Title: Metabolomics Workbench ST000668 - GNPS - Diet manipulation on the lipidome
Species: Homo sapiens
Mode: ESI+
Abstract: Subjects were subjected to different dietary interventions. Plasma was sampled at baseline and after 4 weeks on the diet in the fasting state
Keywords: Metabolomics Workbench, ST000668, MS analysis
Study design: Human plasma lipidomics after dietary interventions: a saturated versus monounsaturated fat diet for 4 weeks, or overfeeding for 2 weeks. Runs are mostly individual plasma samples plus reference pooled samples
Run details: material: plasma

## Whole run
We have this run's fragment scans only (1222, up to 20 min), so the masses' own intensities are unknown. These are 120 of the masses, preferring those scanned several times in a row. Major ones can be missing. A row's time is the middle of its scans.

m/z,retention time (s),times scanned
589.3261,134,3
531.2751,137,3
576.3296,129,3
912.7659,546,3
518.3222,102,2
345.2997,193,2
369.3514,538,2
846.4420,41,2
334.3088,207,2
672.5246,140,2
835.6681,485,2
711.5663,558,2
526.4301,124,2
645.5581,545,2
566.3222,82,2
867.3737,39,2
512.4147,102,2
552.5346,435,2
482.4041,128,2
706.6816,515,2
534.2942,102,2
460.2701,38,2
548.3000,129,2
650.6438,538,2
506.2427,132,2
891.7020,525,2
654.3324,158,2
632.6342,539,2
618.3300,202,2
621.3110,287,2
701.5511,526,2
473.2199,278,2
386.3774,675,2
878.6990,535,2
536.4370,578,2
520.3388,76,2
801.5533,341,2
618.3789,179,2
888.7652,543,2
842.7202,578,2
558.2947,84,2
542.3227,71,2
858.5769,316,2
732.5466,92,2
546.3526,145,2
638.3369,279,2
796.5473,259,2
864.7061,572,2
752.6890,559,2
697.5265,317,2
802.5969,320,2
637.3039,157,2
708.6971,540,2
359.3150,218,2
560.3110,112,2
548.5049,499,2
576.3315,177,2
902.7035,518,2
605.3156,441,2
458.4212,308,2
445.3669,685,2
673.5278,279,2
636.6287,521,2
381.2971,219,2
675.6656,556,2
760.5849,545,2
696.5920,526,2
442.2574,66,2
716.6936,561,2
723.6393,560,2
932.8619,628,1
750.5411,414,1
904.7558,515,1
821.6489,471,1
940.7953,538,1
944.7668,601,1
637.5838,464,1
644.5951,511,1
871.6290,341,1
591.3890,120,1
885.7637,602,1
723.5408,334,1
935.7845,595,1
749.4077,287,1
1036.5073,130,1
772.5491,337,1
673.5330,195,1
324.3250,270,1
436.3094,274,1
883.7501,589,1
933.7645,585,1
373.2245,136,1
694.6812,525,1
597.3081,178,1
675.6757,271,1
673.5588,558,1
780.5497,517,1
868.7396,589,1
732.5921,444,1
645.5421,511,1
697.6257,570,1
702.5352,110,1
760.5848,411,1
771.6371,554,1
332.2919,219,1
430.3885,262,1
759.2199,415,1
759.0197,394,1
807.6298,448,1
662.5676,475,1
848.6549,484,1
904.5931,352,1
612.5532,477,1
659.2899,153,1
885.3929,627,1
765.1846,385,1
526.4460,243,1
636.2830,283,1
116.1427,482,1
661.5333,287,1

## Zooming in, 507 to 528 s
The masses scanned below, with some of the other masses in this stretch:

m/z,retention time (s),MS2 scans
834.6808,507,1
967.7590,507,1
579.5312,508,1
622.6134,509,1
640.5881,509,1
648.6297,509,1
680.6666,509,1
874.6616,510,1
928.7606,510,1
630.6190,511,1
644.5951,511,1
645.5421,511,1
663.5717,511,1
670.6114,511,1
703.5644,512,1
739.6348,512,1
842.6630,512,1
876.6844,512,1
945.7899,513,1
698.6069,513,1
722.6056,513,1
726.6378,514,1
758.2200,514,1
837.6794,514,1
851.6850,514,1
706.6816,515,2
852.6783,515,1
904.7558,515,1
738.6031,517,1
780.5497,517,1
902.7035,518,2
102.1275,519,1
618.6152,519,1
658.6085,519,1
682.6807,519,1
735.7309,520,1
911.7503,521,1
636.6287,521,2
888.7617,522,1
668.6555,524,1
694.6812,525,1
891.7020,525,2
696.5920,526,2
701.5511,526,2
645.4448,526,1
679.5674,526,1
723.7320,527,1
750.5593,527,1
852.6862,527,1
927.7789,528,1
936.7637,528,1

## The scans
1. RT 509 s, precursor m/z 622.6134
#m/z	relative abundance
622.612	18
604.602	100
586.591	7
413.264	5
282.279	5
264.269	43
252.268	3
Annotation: Cer 18:1;O2/22:0, C40H79NO3, [M+H]+; ceramide by its class-specific fragments. Double-bond positions are not determined.
Peaks:
264.269: C18H34N+
282.279: C18H36NO+
586.591: C40H76NO+
604.602: C40H78NO2+
622.612: C40H80NO3+ precursor

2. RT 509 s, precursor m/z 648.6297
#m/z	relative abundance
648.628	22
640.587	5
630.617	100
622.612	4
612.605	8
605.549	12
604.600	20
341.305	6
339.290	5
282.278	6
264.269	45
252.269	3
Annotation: ceramide; Cer 18:1;O2/24:1; C42H81NO3; [M+H]+. Double-bond positions are not determined.
Peaks:
264.269: C18H34N+
282.278: C18H36NO+
339.290: C21H39O3+
341.305: C21H41O3+
604.600: C40H78NO2+
612.605: C42H78NO+
630.617: C42H80NO2+
648.628: C42H82NO3+ precursor

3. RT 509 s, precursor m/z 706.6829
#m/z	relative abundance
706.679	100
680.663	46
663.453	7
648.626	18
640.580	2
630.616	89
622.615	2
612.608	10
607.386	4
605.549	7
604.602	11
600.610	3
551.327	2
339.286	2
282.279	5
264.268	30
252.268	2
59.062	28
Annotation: Ranked ion formulas (unconfirmed): C44H88N3O3+, score 0.12. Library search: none.

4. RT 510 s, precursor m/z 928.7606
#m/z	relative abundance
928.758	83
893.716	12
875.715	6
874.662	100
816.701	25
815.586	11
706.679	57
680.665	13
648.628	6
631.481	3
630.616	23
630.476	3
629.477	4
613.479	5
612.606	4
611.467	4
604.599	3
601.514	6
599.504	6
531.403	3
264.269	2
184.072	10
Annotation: Tentative composition C57H102NO8+. This spectrum alone may not be enough to confirm it.

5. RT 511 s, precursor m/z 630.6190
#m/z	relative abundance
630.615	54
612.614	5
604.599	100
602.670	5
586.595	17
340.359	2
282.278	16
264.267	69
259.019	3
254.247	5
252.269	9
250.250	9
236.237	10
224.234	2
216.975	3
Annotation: Comes out with scan 2, and together they fit one molecule, C42H81NO3, as [M+H]+ there and [M+H-H2O]+ here. The ion is then C42H80NO2+.

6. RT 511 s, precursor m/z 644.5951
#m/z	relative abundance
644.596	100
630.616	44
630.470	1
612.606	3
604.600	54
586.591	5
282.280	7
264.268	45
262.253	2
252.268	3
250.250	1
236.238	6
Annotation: Appears at about the same time as scan 1, and together they fit one molecule, C40H79NO3, as [M+H]+ there and [M+Na]+ here. Probably Cer 40:1;O2, C40H79NO3, as [M+Na]+. Confidence 0.88.
Peaks:
236.238: C16H30N+
252.268: C17H34N+
262.253: C18H32N+
264.268: C18H34N+
282.280: C18H36NO+
644.596: C40H79NNaO3+ precursor

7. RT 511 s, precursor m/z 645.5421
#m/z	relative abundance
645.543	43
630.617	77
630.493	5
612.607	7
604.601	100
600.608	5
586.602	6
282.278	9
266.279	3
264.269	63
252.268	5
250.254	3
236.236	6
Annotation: Ion formula C39H74NaO5+; adduct and structure open. Another ion of the same compound would help confirm this.

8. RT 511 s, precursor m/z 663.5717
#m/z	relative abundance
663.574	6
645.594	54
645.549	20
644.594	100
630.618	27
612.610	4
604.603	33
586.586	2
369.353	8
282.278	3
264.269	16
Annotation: Likely inorganic or metal-containing ion. Confidence 0.80.

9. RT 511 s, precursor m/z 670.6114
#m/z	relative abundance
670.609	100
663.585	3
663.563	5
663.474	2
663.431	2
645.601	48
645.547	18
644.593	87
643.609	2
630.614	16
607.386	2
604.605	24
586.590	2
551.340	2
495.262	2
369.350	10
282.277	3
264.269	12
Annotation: Comes out with scan 2, and together they fit one molecule, C42H81NO3, as [M+H]+ there and [M+Na]+ here. That would make the ion C42H81NNaO3+.
Peaks:
264.269: C18H34N+
604.605: C40H78NO2+
644.593: C40H79NNaO3+
670.609: C42H81NNaO3+ precursor

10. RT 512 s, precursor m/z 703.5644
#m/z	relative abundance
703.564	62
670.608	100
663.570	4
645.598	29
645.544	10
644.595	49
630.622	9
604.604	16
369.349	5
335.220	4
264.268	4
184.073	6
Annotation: Tentative composition C45H76NaO4+. Another ion of the same compound would help confirm this. Some main peaks are unassigned, so the spectrum may be mixed.

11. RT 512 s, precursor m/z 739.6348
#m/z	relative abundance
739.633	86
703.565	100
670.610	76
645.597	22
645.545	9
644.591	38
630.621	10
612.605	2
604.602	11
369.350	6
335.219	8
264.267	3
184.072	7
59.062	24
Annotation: Tentative composition C47H83N2O4+. Another ion of the same compound would help confirm this. Confidence 0.55.
Peaks:
369.350: C27H45+
604.602: C40H78NO2+
630.621: C42H80NO2+
644.591: C46H76O+•
645.597: C46H77O+
670.610: C44H80NO3+
739.633: C47H83N2O4+ precursor

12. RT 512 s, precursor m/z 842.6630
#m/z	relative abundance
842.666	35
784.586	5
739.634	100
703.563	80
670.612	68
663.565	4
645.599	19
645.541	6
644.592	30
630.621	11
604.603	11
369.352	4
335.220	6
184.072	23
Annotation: C48H93NO8P+; most likely C48H92NO8P as [M+H]+. No structure assigned. Confidence 0.74.
Peaks:
184.072: C5H15NO4P+
335.220: C20H31O4+
369.352: C27H45+
604.603: C40H78NO2+
630.621: C42H80NO2+
670.612: C44H80NO3+
703.563: C40H80O7P+
739.634: C45H88O5P+
784.586: C44H83NO8P+
842.666: C48H93NO8P+ precursor

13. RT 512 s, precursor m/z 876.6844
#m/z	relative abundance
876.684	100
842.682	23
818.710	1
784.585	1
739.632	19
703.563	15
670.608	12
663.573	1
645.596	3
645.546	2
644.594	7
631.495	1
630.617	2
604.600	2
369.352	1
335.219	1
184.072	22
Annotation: Lipid: PC O-44:6 (C52H94NO7P, [M+H]+). Only the total of carbons and double bonds is known.
Peaks:
184.072: C5H15NO4P+
604.600: C40H78NO2+
630.617: C42H80NO2+
703.563: C40H80O7P+
876.684: C52H95NO7P+ precursor

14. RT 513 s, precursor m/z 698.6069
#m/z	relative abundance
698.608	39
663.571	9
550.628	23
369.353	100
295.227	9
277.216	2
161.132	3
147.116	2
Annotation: Ion formula C45H80NO4+; adduct and structure open. Confidence 1.00.
Peaks:
295.227: C18H31O3+
369.353: C27H45+
663.571: C45H75O3+
698.608: C45H80NO4+ precursor

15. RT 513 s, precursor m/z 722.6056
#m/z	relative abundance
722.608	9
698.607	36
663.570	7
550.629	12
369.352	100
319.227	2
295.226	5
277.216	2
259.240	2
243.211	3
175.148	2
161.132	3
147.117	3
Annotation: Probably CE 20:4;O2, C47H76O4, as [M+NH4]+. Confidence 0.89.
Peaks:
295.226: C18H31O3+
369.352: C27H45+
663.570: C45H75O3+
722.608: C47H80NO4+ precursor

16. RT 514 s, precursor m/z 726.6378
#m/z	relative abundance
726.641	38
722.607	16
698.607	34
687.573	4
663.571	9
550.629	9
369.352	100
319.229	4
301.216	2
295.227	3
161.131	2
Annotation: Tentative composition C47H84NO4+. Confidence 0.61.
Peaks:
369.352: C27H45+
663.571: C45H75O3+
698.607: C45H80NO4+
726.641: C47H84NO4+ precursor

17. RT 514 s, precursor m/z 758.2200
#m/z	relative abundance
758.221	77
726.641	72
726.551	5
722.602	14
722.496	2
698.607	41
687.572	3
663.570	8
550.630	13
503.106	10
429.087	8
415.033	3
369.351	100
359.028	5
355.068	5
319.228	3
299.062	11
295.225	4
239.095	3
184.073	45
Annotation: Likely siloxane background ion. This scan alone may not settle the call. Confidence 0.93.

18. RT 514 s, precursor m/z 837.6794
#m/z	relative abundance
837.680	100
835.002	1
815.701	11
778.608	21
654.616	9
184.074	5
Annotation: Probably SM 42:1;O2, C47H95N2O6P, as [M+Na]+. Confidence 0.82.
Peaks:
778.608: C44H86NNaO6P+
837.680: C47H95N2NaO6P+ precursor

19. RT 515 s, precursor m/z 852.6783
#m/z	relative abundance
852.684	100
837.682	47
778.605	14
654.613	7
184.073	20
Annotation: Tentative composition C50H95NO7P+. This scan alone may not settle the call.

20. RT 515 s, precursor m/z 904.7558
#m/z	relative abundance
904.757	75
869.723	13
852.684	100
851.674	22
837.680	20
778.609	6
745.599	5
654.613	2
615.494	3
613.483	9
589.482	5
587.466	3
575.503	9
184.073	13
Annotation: Tentative composition C55H102NO8+. This scan alone may not settle the call. Some main peaks are unassigned, so the spectrum may be mixed.

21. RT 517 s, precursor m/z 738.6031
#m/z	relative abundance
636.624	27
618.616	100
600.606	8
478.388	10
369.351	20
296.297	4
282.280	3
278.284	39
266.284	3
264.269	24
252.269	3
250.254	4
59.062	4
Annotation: Tentative composition C47H80NO5+.

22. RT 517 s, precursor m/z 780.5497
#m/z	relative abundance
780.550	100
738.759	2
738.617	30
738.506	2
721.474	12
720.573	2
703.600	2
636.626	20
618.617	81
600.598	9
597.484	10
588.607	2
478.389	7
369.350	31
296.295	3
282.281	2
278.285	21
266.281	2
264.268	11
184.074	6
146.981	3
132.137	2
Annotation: C42H80NNaO8P+; most likely C42H80NO8P as [M+Na]+. No structure assigned. Another ion of the same compound would help confirm this. Confidence 0.73.
Peaks:
264.268: C18H34N+
278.285: C19H36N+
478.389: C29H52NO4+
618.617: C41H80NO2+
721.474: C39H71NaO8P+
780.550: C42H80NNaO8P+ precursor

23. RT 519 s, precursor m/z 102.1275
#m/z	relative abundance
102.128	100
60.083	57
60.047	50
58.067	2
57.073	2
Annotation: Tentative composition C6H16N+. Some main peaks are unassigned, so the spectrum may be mixed.

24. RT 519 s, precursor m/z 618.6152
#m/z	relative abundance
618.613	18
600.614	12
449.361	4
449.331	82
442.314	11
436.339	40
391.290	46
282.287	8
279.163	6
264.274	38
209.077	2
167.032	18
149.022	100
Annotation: Tentative composition C41H80NO2+. This scan alone may not settle the call. Some main peaks are unassigned, so the spectrum may be mixed.

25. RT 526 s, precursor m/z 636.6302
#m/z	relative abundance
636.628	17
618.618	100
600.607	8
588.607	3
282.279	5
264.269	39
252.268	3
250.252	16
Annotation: Level 3: Cer 41:1;O2 | C41H81NO3 | [M+H]+.
Peaks:
250.252: C17H32N+
264.269: C18H34N+
282.279: C18H36NO+
600.607: C41H78NO+
618.618: C41H80NO2+
636.628: C41H82NO3+ precursor

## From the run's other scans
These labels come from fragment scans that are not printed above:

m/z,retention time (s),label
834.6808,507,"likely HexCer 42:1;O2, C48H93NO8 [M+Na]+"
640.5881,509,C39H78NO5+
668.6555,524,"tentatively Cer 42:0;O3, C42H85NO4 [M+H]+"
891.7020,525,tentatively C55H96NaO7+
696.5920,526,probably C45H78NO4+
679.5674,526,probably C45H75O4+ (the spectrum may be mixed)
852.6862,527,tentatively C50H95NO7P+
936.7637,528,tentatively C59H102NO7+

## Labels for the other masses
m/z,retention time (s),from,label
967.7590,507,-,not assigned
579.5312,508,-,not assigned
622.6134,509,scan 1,"Cer 18:1;O2/22:0, C40H79NO3 [M+H]+"
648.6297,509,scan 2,"Cer 18:1;O2/24:1, C42H81NO3 [M+H]+"
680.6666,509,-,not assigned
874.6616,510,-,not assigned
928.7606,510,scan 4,tentatively C57H102NO8+
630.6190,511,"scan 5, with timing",probably [M+H-H2O]+ of the molecule that gives 648.6297 (Cer 18:1;O2/24:1)
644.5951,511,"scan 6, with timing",probably [M+Na]+ of the molecule that gives 622.6134 (Cer 18:1;O2/22:0)
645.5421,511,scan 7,probably C39H74NaO5+
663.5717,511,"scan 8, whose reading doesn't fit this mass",not assigned
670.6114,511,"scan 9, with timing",probably [M+Na]+ of the molecule that gives 648.6297 (Cer 18:1;O2/24:1)
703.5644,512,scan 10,tentatively C45H76NaO4+ (the spectrum may be mixed)
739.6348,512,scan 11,tentatively C47H83N2O4+
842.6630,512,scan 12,probably C48H92NO8P [M+H]+
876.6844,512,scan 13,"PC O-44:6, C52H94NO7P [M+H]+"
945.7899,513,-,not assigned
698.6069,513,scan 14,C45H80NO4+
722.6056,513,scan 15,"likely CE 20:4;O2, C47H76O4 [M+NH4]+"
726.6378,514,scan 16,tentatively C47H84NO4+
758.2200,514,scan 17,probably a siloxane background ion
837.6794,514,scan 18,"likely SM 42:1;O2, C47H95N2O6P [M+Na]+"
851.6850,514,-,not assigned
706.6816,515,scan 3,not assigned
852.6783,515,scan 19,tentatively C50H95NO7P+
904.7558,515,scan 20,tentatively C55H102NO8+ (the spectrum may be mixed)
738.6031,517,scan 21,tentatively C47H80NO5+
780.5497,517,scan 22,probably C42H80NO8P [M+Na]+
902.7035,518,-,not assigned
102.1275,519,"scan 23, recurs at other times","tentatively C6H16N+ (the spectrum may be mixed) (perhaps background, or a peak's tail)"
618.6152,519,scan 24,tentatively C41H80NO2+ (the spectrum may be mixed)
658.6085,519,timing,probably [M+Na]+ of the molecule that gives 636.6287 (Cer 41:1;O2)
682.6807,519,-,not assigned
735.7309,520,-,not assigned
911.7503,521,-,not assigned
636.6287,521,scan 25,"Cer 41:1;O2, C41H81NO3 [M+H]+"
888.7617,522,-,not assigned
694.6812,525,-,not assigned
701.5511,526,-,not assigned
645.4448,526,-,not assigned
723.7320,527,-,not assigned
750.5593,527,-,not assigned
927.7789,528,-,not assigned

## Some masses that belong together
- At 509 s, 2 masses probably come from one molecule, Cer 18:1;O2/22:0 (C40H79NO3): 622.6134 [M+H]+ and 644.5951 [M+Na]+.
- At 509 s, 3 masses probably come from one molecule, Cer 18:1;O2/24:1 (C42H81NO3): 648.6297 [M+H]+, 670.6114 [M+Na]+ and 630.6190 [M+H-H2O]+.
- At 521 s, 2 masses probably come from one molecule, Cer 41:1;O2 (C41H81NO3): 636.6287 [M+H]+ and 658.6085 [M+Na]+.